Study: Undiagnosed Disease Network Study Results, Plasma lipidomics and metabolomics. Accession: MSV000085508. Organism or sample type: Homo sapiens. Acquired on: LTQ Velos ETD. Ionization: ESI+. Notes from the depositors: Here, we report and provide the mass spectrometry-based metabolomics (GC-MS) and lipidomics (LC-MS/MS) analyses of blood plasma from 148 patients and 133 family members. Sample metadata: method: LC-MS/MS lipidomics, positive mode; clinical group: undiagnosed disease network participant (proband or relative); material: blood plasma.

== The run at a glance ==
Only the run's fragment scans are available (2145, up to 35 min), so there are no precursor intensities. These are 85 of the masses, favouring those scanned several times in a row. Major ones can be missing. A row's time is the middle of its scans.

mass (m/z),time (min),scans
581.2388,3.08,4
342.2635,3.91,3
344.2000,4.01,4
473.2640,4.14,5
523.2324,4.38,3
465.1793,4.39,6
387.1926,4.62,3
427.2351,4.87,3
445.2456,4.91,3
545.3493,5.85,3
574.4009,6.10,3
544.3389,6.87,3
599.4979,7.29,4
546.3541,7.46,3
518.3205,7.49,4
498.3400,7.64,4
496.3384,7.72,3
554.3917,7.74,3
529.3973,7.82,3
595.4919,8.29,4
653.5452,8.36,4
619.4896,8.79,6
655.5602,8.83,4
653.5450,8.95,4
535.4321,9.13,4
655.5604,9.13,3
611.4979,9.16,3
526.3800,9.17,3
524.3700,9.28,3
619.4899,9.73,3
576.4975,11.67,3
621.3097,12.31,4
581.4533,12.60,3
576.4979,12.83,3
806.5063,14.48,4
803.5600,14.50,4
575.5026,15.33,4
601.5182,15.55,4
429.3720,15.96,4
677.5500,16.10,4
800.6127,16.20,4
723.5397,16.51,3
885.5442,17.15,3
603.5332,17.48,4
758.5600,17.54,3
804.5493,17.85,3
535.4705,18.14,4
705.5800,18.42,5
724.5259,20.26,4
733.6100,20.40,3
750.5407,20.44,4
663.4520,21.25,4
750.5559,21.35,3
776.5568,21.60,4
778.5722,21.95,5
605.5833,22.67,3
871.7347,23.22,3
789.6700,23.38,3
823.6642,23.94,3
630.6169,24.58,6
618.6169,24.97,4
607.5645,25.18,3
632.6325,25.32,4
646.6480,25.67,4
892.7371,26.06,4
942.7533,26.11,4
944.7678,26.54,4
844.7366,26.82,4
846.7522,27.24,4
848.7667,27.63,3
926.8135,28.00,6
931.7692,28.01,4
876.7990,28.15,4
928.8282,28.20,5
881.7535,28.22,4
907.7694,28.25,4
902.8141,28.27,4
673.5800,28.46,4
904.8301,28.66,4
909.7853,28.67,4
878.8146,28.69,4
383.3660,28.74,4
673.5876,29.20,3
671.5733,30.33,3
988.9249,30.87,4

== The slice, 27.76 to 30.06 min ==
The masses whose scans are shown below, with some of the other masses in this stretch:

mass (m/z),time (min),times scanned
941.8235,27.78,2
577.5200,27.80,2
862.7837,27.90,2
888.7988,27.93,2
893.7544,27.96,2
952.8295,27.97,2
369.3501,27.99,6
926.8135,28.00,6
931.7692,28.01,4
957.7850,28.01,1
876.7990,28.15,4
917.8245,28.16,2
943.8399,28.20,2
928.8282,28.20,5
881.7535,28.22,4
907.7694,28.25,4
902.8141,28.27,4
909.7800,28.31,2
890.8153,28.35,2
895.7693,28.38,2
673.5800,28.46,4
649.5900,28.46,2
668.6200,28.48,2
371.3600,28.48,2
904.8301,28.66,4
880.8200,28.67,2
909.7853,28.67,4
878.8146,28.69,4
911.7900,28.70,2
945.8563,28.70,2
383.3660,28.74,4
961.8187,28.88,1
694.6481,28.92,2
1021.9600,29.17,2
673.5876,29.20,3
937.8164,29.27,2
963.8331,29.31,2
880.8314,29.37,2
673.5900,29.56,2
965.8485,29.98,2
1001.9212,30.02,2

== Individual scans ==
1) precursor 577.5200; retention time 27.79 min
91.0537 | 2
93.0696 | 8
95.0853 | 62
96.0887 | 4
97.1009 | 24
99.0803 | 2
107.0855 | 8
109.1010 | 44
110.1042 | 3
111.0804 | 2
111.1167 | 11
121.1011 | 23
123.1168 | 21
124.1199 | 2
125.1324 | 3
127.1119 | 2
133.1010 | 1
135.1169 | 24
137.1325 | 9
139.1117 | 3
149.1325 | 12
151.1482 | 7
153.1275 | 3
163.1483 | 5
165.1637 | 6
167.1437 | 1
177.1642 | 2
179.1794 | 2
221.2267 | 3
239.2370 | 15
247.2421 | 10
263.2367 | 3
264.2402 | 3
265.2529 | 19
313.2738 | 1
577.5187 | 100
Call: Composition C37H69O4+; not identified further. Likely class: Glycerolipids.
Peak formulas, by exact mass: 93.0696 C7H9+; 95.0853 C7H11+; 97.1009 C7H13+; 107.0855 C8H11+; 109.1010 C8H13+; 111.1167 C8H15+; 121.1011 C9H13+; 123.1168 C9H15+; 125.1324 C9H17+; 135.1169 C10H15+; 137.1325 C10H17+; 139.1117 C9H15O+; 149.1325 C11H17+; 151.1482 C11H19+; 153.1275 C10H17O+; 163.1483 C12H19+; 165.1637 C12H21+; 221.2267 C16H29+; 239.2370 C16H31O+; 247.2421 C18H31+; 263.2367 C18H31O+; 265.2529 C18H33O+; 577.5187 C37H69O4+ precursor

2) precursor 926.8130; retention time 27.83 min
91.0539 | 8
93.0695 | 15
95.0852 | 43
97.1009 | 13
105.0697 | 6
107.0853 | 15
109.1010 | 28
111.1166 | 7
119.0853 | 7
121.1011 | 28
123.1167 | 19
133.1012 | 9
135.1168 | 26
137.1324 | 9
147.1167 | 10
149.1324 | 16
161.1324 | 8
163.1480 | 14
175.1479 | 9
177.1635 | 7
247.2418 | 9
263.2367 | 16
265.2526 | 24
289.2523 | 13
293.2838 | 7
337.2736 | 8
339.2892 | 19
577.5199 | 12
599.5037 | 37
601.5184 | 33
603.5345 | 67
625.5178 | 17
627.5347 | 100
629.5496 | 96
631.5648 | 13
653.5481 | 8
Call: Lipid: TG 56:5 (C59H104O6, [M+NH4]+).
Peak formulas, by exact mass: 91.0539 C7H7+; 93.0695 C7H9+; 95.0852 C7H11+; 97.1009 C7H13+; 105.0697 C8H9+; 107.0853 C8H11+; 109.1010 C8H13+; 111.1166 C8H15+; 119.0853 C9H11+; 121.1011 C9H13+; 123.1167 C9H15+; 133.1012 C10H13+; 135.1168 C10H15+; 137.1324 C10H17+; 147.1167 C11H15+; 149.1324 C11H17+; 161.1324 C12H17+; 163.1480 C12H19+; 175.1479 C13H19+; 177.1635 C13H21+; 247.2418 C18H31+; 263.2367 C18H31O+; 265.2526 C18H33O+; 289.2523 C20H33O+; 293.2838 C20H37O+; 337.2736 C21H37O3+; 339.2892 C21H39O3+; 577.5199 C37H69O4+; 599.5037 C39H67O4+; 601.5184 C39H69O4+; 603.5345 C39H71O4+; 625.5178 C41H69O4+; 627.5347 C41H71O4+; 629.5496 C41H73O4+; 631.5648 C41H75O4+; 653.5481 C43H73O4+

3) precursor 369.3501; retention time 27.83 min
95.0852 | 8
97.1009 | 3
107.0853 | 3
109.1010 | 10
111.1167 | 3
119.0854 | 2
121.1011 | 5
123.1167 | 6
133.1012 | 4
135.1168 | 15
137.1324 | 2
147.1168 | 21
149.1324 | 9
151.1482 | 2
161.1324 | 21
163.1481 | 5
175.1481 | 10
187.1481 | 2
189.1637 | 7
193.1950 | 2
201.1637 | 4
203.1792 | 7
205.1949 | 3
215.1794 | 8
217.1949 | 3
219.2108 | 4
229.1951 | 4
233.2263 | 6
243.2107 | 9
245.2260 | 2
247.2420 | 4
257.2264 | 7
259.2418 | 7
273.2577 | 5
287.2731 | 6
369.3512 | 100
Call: Composition C27H45+; not identified further. Likely class: Steroids and steroid derivatives.
Peak formulas, by exact mass: 95.0852 C7H11+; 97.1009 C7H13+; 107.0853 C8H11+; 109.1010 C8H13+; 111.1167 C8H15+; 119.0854 C9H11+; 121.1011 C9H13+; 123.1167 C9H15+; 133.1012 C10H13+; 135.1168 C10H15+; 137.1324 C10H17+; 147.1168 C11H15+; 149.1324 C11H17+; 151.1482 C11H19+; 161.1324 C12H17+; 163.1481 C12H19+; 175.1481 C13H19+; 187.1481 C14H19+; 189.1637 C14H21+; 193.1950 C14H25+; 201.1637 C15H21+; 203.1792 C15H23+; 205.1949 C15H25+; 215.1794 C16H23+; 217.1949 C16H25+; 219.2108 C16H27+; 229.1951 C17H25+; 233.2263 C17H29+; 243.2107 C18H27+; 245.2260 C18H29+; 247.2420 C18H31+; 257.2264 C19H29+; 259.2418 C19H31+; 273.2577 C20H33+ (C7H12 lost); 287.2731 C21H35+ (C6H10 lost); 369.3512 C27H45+ precursor

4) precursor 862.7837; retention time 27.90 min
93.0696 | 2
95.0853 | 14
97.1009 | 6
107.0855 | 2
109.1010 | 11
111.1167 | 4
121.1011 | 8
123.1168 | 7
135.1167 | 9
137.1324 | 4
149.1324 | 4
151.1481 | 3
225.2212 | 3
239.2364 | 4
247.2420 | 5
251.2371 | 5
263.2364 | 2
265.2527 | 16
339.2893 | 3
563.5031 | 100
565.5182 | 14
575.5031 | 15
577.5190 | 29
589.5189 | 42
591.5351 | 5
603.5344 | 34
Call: [M+NH4]+ of TG 51:2, C54H100O6 (rule-based lipid annotation).
Peak formulas, by exact mass: 95.0853 C7H11+; 97.1009 C7H13+; 109.1010 C8H13+; 111.1167 C8H15+; 121.1011 C9H13+; 123.1168 C9H15+; 135.1167 C10H15+; 137.1324 C10H17+; 149.1324 C11H17+; 247.2420 C18H31+; 251.2371 C17H31O+; 265.2527 C18H33O+; 563.5031 C36H67O4+; 565.5182 C36H69O4+; 575.5031 C37H67O4+; 577.5190 C37H69O4+; 589.5189 C38H69O4+; 591.5351 C38H71O4+; 603.5344 C39H71O4+

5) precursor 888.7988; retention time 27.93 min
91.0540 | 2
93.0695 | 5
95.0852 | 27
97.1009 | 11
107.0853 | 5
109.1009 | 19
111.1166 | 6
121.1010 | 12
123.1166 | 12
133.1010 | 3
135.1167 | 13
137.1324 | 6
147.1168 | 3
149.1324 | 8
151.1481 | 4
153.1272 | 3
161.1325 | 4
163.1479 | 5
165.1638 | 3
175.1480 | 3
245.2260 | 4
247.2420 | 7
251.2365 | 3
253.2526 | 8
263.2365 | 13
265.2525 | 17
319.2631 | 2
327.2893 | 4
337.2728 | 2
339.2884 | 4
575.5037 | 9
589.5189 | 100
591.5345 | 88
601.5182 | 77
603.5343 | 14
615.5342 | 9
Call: Lipid: TG 53:3 (C56H102O6, [M+NH4]+).
Peak formulas, by exact mass: 93.0695 C7H9+; 95.0852 C7H11+; 97.1009 C7H13+; 107.0853 C8H11+; 109.1009 C8H13+; 111.1166 C8H15+; 121.1010 C9H13+; 123.1166 C9H15+; 135.1167 C10H15+; 137.1324 C10H17+; 149.1324 C11H17+; 163.1479 C12H19+; 245.2260 C18H29+; 247.2420 C18H31+; 253.2526 C17H33O+; 263.2365 C18H31O+; 265.2525 C18H33O+; 327.2893 C20H39O3+; 339.2884 C21H39O3+; 575.5037 C37H67O4+; 589.5189 C38H69O4+; 591.5345 C38H71O4+; 601.5182 C39H69O4+; 603.5343 C39H71O4+; 615.5342 C40H71O4+

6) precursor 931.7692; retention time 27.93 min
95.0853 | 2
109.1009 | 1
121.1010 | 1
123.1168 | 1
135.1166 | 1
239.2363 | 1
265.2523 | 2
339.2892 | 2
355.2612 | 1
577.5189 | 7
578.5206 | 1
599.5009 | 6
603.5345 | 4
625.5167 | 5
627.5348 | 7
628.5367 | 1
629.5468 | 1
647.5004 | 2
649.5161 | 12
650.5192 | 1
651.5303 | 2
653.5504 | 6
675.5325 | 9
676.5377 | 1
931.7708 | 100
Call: Comes out with scan 2, and the two masses fit one molecule, C59H104O6, as [M+NH4]+ there and [M+Na]+ here. That would make the ion C59H104NaO6+.
Peak formulas, by exact mass: 95.0853 C7H11+; 109.1009 C8H13+; 121.1010 C9H13+; 123.1168 C9H15+; 135.1166 C10H15+; 239.2363 C16H31O+; 265.2523 C18H33O+; 339.2892 C21H39O3+; 355.2612 C22H36NaO2+; 577.5189 C37H69O4+; 603.5345 C39H71O4+; 627.5348 C41H71O4+; 629.5468 C39H74NaO4+; 647.5004 C41H68NaO4+; 651.5303 C41H72NaO4+; 653.5504 C43H73O4+; 675.5325 C43H72NaO4+; 931.7708 C59H104NaO6+ precursor

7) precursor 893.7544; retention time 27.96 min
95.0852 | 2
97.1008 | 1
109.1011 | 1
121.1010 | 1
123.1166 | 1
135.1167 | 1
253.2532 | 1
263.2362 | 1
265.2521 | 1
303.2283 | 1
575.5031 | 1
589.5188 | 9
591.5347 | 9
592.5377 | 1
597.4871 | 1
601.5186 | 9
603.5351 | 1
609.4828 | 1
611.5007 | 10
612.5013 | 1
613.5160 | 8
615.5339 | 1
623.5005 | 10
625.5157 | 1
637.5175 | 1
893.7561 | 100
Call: Appears at about the same time as scan 5, and together they fit one molecule, C56H102O6, as [M+NH4]+ there and [M+Na]+ here. The ion is then C56H102NaO6+.
Peak formulas, by exact mass: 95.0852 C7H11+; 97.1008 C7H13+; 109.1011 C8H13+; 121.1010 C9H13+; 123.1166 C9H15+; 135.1167 C10H15+; 253.2532 C17H33O+; 263.2362 C18H31O+; 265.2521 C18H33O+; 303.2283 C18H32NaO2+; 575.5031 C37H67O4+; 589.5188 C38H69O4+; 591.5347 C38H71O4+; 603.5351 C39H71O4+; 609.4828 C38H66NaO4+; 623.5005 C39H68NaO4+; 625.5157 C39H70NaO4+; 637.5175 C40H70NaO4+; 893.7561 C56H102NaO6+ precursor

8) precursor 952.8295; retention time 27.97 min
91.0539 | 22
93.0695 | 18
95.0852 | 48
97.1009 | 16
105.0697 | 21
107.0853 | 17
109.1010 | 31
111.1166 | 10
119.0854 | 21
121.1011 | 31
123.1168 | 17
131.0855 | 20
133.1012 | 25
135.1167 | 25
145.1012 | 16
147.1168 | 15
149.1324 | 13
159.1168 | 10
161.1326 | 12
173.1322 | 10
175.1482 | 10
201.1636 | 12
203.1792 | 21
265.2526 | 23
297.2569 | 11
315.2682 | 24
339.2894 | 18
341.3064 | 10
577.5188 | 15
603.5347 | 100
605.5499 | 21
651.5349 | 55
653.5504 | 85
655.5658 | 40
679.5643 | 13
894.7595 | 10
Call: triacylglycerol; TG 58:6; C61H106O6; [M+NH4]+. Only the total of carbons and double bonds is known.
Peak formulas, by exact mass: 91.0539 C7H7+; 93.0695 C7H9+; 95.0852 C7H11+; 97.1009 C7H13+; 105.0697 C8H9+; 107.0853 C8H11+; 109.1010 C8H13+; 111.1166 C8H15+; 119.0854 C9H11+; 121.1011 C9H13+; 123.1168 C9H15+; 131.0855 C10H11+; 133.1012 C10H13+; 135.1167 C10H15+; 145.1012 C11H13+; 147.1168 C11H15+; 149.1324 C11H17+; 159.1168 C12H15+; 161.1326 C12H17+; 173.1322 C13H17+; 175.1482 C13H19+; 201.1636 C15H21+; 203.1792 C15H23+; 265.2526 C18H33O+; 297.2569 C22H33+; 315.2682 C22H35O+; 339.2894 C21H39O3+; 577.5188 C37H69O4+; 603.5347 C39H71O4+; 605.5499 C39H73O4+; 651.5349 C43H71O4+; 653.5504 C43H73O4+; 655.5658 C43H75O4+; 679.5643 C45H75O4+

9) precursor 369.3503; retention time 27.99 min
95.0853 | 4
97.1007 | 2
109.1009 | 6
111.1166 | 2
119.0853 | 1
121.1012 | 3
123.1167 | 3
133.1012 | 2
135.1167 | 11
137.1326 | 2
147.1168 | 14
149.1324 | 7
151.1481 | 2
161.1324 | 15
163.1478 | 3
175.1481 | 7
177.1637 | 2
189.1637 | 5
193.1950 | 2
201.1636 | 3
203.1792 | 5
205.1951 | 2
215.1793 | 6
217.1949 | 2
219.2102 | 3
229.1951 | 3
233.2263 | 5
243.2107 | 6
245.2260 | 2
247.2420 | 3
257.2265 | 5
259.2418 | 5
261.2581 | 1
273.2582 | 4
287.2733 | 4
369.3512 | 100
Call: Composition C27H45+; not identified further. Likely class: Steroids and steroid derivatives.
Peak formulas, by exact mass: 95.0853 C7H11+; 97.1007 C7H13+; 109.1009 C8H13+; 111.1166 C8H15+; 119.0853 C9H11+; 121.1012 C9H13+; 123.1167 C9H15+; 133.1012 C10H13+; 135.1167 C10H15+; 137.1326 C10H17+; 147.1168 C11H15+; 149.1324 C11H17+; 151.1481 C11H19+; 161.1324 C12H17+; 163.1478 C12H19+; 175.1481 C13H19+; 177.1637 C13H21+; 189.1637 C14H21+; 193.1950 C14H25+; 201.1636 C15H21+; 203.1792 C15H23+; 205.1951 C15H25+; 215.1793 C16H23+; 217.1949 C16H25+; 219.2102 C16H27+; 229.1951 C17H25+; 233.2263 C17H29+; 243.2107 C18H27+; 245.2260 C18H29+; 247.2420 C18H31+; 257.2265 C19H29+; 259.2418 C19H31+; 261.2581 C19H33+; 273.2582 C20H33+ (C7H12 lost); 287.2733 C21H35+ (C6H10 lost); 369.3512 C27H45+ precursor

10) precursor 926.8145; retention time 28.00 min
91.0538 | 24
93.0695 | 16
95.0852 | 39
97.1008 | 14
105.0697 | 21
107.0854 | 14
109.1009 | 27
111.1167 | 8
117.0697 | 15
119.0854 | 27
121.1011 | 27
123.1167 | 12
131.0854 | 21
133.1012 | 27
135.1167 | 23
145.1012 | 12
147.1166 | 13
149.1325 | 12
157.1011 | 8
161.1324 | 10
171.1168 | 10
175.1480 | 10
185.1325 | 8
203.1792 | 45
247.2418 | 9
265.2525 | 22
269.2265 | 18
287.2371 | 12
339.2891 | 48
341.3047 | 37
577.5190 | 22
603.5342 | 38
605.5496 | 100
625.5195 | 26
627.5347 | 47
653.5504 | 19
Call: Lipid: TG 56:5 (C59H104O6, [M+NH4]+).
Peak formulas, by exact mass: 91.0538 C7H7+; 93.0695 C7H9+; 95.0852 C7H11+; 97.1008 C7H13+; 105.0697 C8H9+; 107.0854 C8H11+; 109.1009 C8H13+; 111.1167 C8H15+; 117.0697 C9H9+; 119.0854 C9H11+; 121.1011 C9H13+; 123.1167 C9H15+; 131.0854 C10H11+; 133.1012 C10H13+; 135.1167 C10H15+; 145.1012 C11H13+; 147.1166 C11H15+; 149.1325 C11H17+; 157.1011 C12H13+; 161.1324 C12H17+; 171.1168 C13H15+; 175.1480 C13H19+; 185.1325 C14H17+; 203.1792 C15H23+; 247.2418 C18H31+; 265.2525 C18H33O+; 269.2265 C20H29+; 287.2371 C20H31O+; 339.2891 C21H39O3+; 341.3047 C21H41O3+; 577.5190 C37H69O4+; 603.5342 C39H71O4+; 605.5496 C39H73O4+; 625.5195 C41H69O4+; 627.5347 C41H71O4+; 653.5504 C43H73O4+

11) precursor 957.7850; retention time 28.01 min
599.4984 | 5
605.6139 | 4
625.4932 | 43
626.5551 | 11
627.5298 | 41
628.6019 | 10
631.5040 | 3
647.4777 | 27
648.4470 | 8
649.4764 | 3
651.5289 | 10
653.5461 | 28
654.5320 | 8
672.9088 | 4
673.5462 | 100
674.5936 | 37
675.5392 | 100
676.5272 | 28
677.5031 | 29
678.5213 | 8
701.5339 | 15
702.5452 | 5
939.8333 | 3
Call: Elutes with scan 8, and together they fit one molecule, C61H106O6, as [M+NH4]+ there and [M+Na]+ here. So this ion is probably C61H106NaO6+.

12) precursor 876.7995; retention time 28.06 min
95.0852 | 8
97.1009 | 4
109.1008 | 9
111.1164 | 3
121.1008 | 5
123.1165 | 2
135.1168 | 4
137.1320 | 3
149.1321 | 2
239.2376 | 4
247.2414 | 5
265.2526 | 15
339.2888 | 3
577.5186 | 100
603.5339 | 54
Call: Lipid: TG 52:2 (C55H102O6, [M+NH4]+). Only the total of carbons and double bonds is known.
Peak formulas, by exact mass: 95.0852 C7H11+; 109.1008 C8H13+; 121.1008 C9H13+; 135.1168 C10H15+; 239.2376 C16H31O+; 247.2414 C18H31+; 265.2526 C18H33O+; 577.5186 C37H69O4+; 603.5339 C39H71O4+

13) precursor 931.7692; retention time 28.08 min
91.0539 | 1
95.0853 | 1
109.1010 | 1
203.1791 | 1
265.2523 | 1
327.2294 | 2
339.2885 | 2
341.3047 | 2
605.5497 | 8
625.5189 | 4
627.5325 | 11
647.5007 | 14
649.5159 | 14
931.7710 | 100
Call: This mass peaks at the same time as that of scan 2, and together they fit one molecule, C59H104O6, as [M+NH4]+ there and [M+Na]+ here. That would make the ion C59H104NaO6+.
Peak formulas, by exact mass: 95.0853 C7H11+; 109.1010 C8H13+; 203.1791 C15H23+; 265.2523 C18H33O+; 327.2294 C20H32NaO2+; 339.2885 C21H39O3+; 341.3047 C21H41O3+; 625.5189 C41H69O4+; 647.5007 C41H68NaO4+; 931.7710 C59H104NaO6+ precursor

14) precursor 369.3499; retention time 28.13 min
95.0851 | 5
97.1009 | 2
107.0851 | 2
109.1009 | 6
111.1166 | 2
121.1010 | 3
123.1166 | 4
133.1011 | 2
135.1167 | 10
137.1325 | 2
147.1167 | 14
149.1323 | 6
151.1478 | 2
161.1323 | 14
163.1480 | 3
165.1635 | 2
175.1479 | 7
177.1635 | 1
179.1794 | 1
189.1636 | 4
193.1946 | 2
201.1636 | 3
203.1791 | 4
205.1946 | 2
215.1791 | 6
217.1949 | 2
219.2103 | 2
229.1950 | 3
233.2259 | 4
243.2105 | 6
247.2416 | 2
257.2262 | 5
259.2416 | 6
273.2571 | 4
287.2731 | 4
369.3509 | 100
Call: Composition C27H45+; not identified further. Likely class: Steroids and steroid derivatives.
Peak formulas, by exact mass: 95.0851 C7H11+; 97.1009 C7H13+; 107.0851 C8H11+; 109.1009 C8H13+; 111.1166 C8H15+; 121.1010 C9H13+; 123.1166 C9H15+; 133.1011 C10H13+; 135.1167 C10H15+; 137.1325 C10H17+; 147.1167 C11H15+; 149.1323 C11H17+; 151.1478 C11H19+; 161.1323 C12H17+; 163.1480 C12H19+; 165.1635 C12H21+; 175.1479 C13H19+; 177.1635 C13H21+; 179.1794 C13H23+; 189.1636 C14H21+; 193.1946 C14H25+; 201.1636 C15H21+; 203.1791 C15H23+; 205.1946 C15H25+; 215.1791 C16H23+; 217.1949 C16H25+; 219.2103 C16H27+; 229.1950 C17H25+; 233.2259 C17H29+; 243.2105 C18H27+; 247.2416 C18H31+; 257.2262 C19H29+; 259.2416 C19H31+; 273.2571 C20H33+ (C7H12 lost); 287.2731 C21H35+ (C6H10 lost); 369.3509 C27H45+ precursor

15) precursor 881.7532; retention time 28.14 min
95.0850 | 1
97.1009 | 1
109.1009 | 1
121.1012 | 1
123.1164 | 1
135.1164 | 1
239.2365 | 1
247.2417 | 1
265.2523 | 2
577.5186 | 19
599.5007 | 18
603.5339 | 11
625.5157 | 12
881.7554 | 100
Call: Comes out with scan 12, and together they fit one molecule, C55H102O6, as [M+NH4]+ there and [M+Na]+ here. So this ion is probably C55H102NaO6+.
Peak formulas, by exact mass: 95.0850 C7H11+; 109.1009 C8H13+; 121.1012 C9H13+; 135.1164 C10H15+; 239.2365 C16H31O+; 247.2417 C18H31+; 265.2523 C18H33O+; 577.5186 C37H69O4+; 625.5157 C39H70NaO4+; 881.7554 C55H102NaO6+ precursor

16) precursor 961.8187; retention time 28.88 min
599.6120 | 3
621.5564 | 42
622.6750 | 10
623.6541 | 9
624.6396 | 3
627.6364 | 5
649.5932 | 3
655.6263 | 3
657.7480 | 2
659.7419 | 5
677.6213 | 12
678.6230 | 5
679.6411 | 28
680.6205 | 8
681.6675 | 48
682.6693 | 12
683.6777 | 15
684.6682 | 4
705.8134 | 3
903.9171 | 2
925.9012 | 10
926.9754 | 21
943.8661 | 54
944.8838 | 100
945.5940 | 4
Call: Best ion formula, uncertain: C63H109O6+.

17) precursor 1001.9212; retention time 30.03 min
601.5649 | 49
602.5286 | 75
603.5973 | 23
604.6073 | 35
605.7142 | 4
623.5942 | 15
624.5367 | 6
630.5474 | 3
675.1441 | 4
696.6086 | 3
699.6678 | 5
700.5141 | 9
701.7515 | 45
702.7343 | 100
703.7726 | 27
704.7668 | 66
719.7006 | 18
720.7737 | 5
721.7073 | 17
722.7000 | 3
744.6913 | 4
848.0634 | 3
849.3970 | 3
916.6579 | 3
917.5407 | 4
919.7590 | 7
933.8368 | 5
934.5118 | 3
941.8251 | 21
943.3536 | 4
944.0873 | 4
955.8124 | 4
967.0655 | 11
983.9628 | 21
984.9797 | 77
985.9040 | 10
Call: Best ion formula, uncertain: C63H121N2O6+. This ion alone may not settle the call.
Peak formulas, by exact mass: 601.5649 C39H73N2O2+; 602.5286 C39H70O4+•; 623.5942 C40H79O4+; 701.7515 C49H97O+; 719.7006 C46H91N2O3+; 721.7073 C47H93O4+

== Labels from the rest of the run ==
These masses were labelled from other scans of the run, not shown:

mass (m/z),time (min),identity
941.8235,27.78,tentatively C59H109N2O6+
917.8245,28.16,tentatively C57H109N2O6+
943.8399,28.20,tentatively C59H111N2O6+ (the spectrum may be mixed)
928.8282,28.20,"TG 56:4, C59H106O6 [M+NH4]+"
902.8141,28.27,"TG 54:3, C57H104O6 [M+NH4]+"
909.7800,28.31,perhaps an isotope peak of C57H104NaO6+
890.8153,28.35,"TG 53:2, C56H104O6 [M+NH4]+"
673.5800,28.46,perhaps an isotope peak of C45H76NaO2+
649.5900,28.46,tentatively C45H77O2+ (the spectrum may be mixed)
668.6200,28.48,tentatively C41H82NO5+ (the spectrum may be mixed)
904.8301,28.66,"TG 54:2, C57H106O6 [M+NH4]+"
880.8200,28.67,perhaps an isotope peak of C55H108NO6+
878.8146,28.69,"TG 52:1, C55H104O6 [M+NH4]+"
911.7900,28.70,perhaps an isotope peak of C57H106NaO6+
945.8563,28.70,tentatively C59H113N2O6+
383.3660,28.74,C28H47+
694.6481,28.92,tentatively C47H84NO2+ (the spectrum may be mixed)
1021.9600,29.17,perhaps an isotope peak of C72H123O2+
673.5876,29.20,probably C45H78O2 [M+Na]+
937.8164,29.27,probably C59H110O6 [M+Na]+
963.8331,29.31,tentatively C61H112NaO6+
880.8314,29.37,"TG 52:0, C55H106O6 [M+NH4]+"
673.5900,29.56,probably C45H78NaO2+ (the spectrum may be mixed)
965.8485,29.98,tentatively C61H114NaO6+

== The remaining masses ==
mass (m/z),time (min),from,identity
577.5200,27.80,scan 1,C37H69O4+
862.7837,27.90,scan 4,"TG 51:2, C54H100O6 [M+NH4]+"
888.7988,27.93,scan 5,"TG 53:3, C56H102O6 [M+NH4]+"
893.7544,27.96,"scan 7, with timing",probably [M+Na]+ of the molecule that gives 888.7988 (TG 53:3)
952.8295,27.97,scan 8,"TG 58:6, C61H106O6 [M+NH4]+"
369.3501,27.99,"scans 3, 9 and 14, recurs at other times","C27H45+ (perhaps background, or a peak's tail)"
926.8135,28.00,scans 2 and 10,"TG 56:5, C59H104O6 [M+NH4]+"
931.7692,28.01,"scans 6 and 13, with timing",probably [M+Na]+ of the molecule that gives 926.8135 (TG 56:5)
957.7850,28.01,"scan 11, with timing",probably [M+Na]+ of the molecule that gives 952.8295 (TG 58:6)
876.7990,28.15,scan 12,"TG 52:2, C55H102O6 [M+NH4]+"
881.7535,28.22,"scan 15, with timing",probably [M+Na]+ of the molecule that gives 876.7990 (TG 52:2)
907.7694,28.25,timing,probably [M+Na]+ of the molecule that gives 902.8141 (TG 54:3)
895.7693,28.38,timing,probably [M+Na]+ of the molecule that gives 890.8153 (TG 53:2)
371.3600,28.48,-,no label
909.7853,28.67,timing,probably [M+Na]+ of the molecule that gives 904.8301 (TG 54:2)
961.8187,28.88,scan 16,tentatively C63H109O6+
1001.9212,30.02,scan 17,tentatively C63H121N2O6+

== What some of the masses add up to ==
- At 27.93 min, 2 masses probably come from one molecule, TG 53:3 (C56H102O6): 888.7988 [M+NH4]+ and 893.7544 [M+Na]+.
- At 27.97 min, 2 masses probably come from one molecule, TG 58:6 (C61H106O6): 952.8295 [M+NH4]+ and 957.7850 [M+Na]+.
- At 28.00 min, 2 masses probably come from one molecule, TG 56:5 (C59H104O6): 926.8135 [M+NH4]+ and 931.7692 [M+Na]+.
- At 28.15 min, 2 masses probably come from one molecule, TG 52:2 (C55H102O6): 876.7990 [M+NH4]+ and 881.7535 [M+Na]+.
- At 28.27 min, 2 masses probably come from one molecule, TG 54:3 (C57H104O6): 902.8141 [M+NH4]+ and 907.7694 [M+Na]+.
- At 28.35 min, 2 masses probably come from one molecule, TG 53:2 (C56H104O6): 890.8153 [M+NH4]+ and 895.7693 [M+Na]+.
- At 28.66 min, 2 masses probably come from one molecule, TG 54:2 (C57H106O6): 904.8301 [M+NH4]+ and 909.7853 [M+Na]+.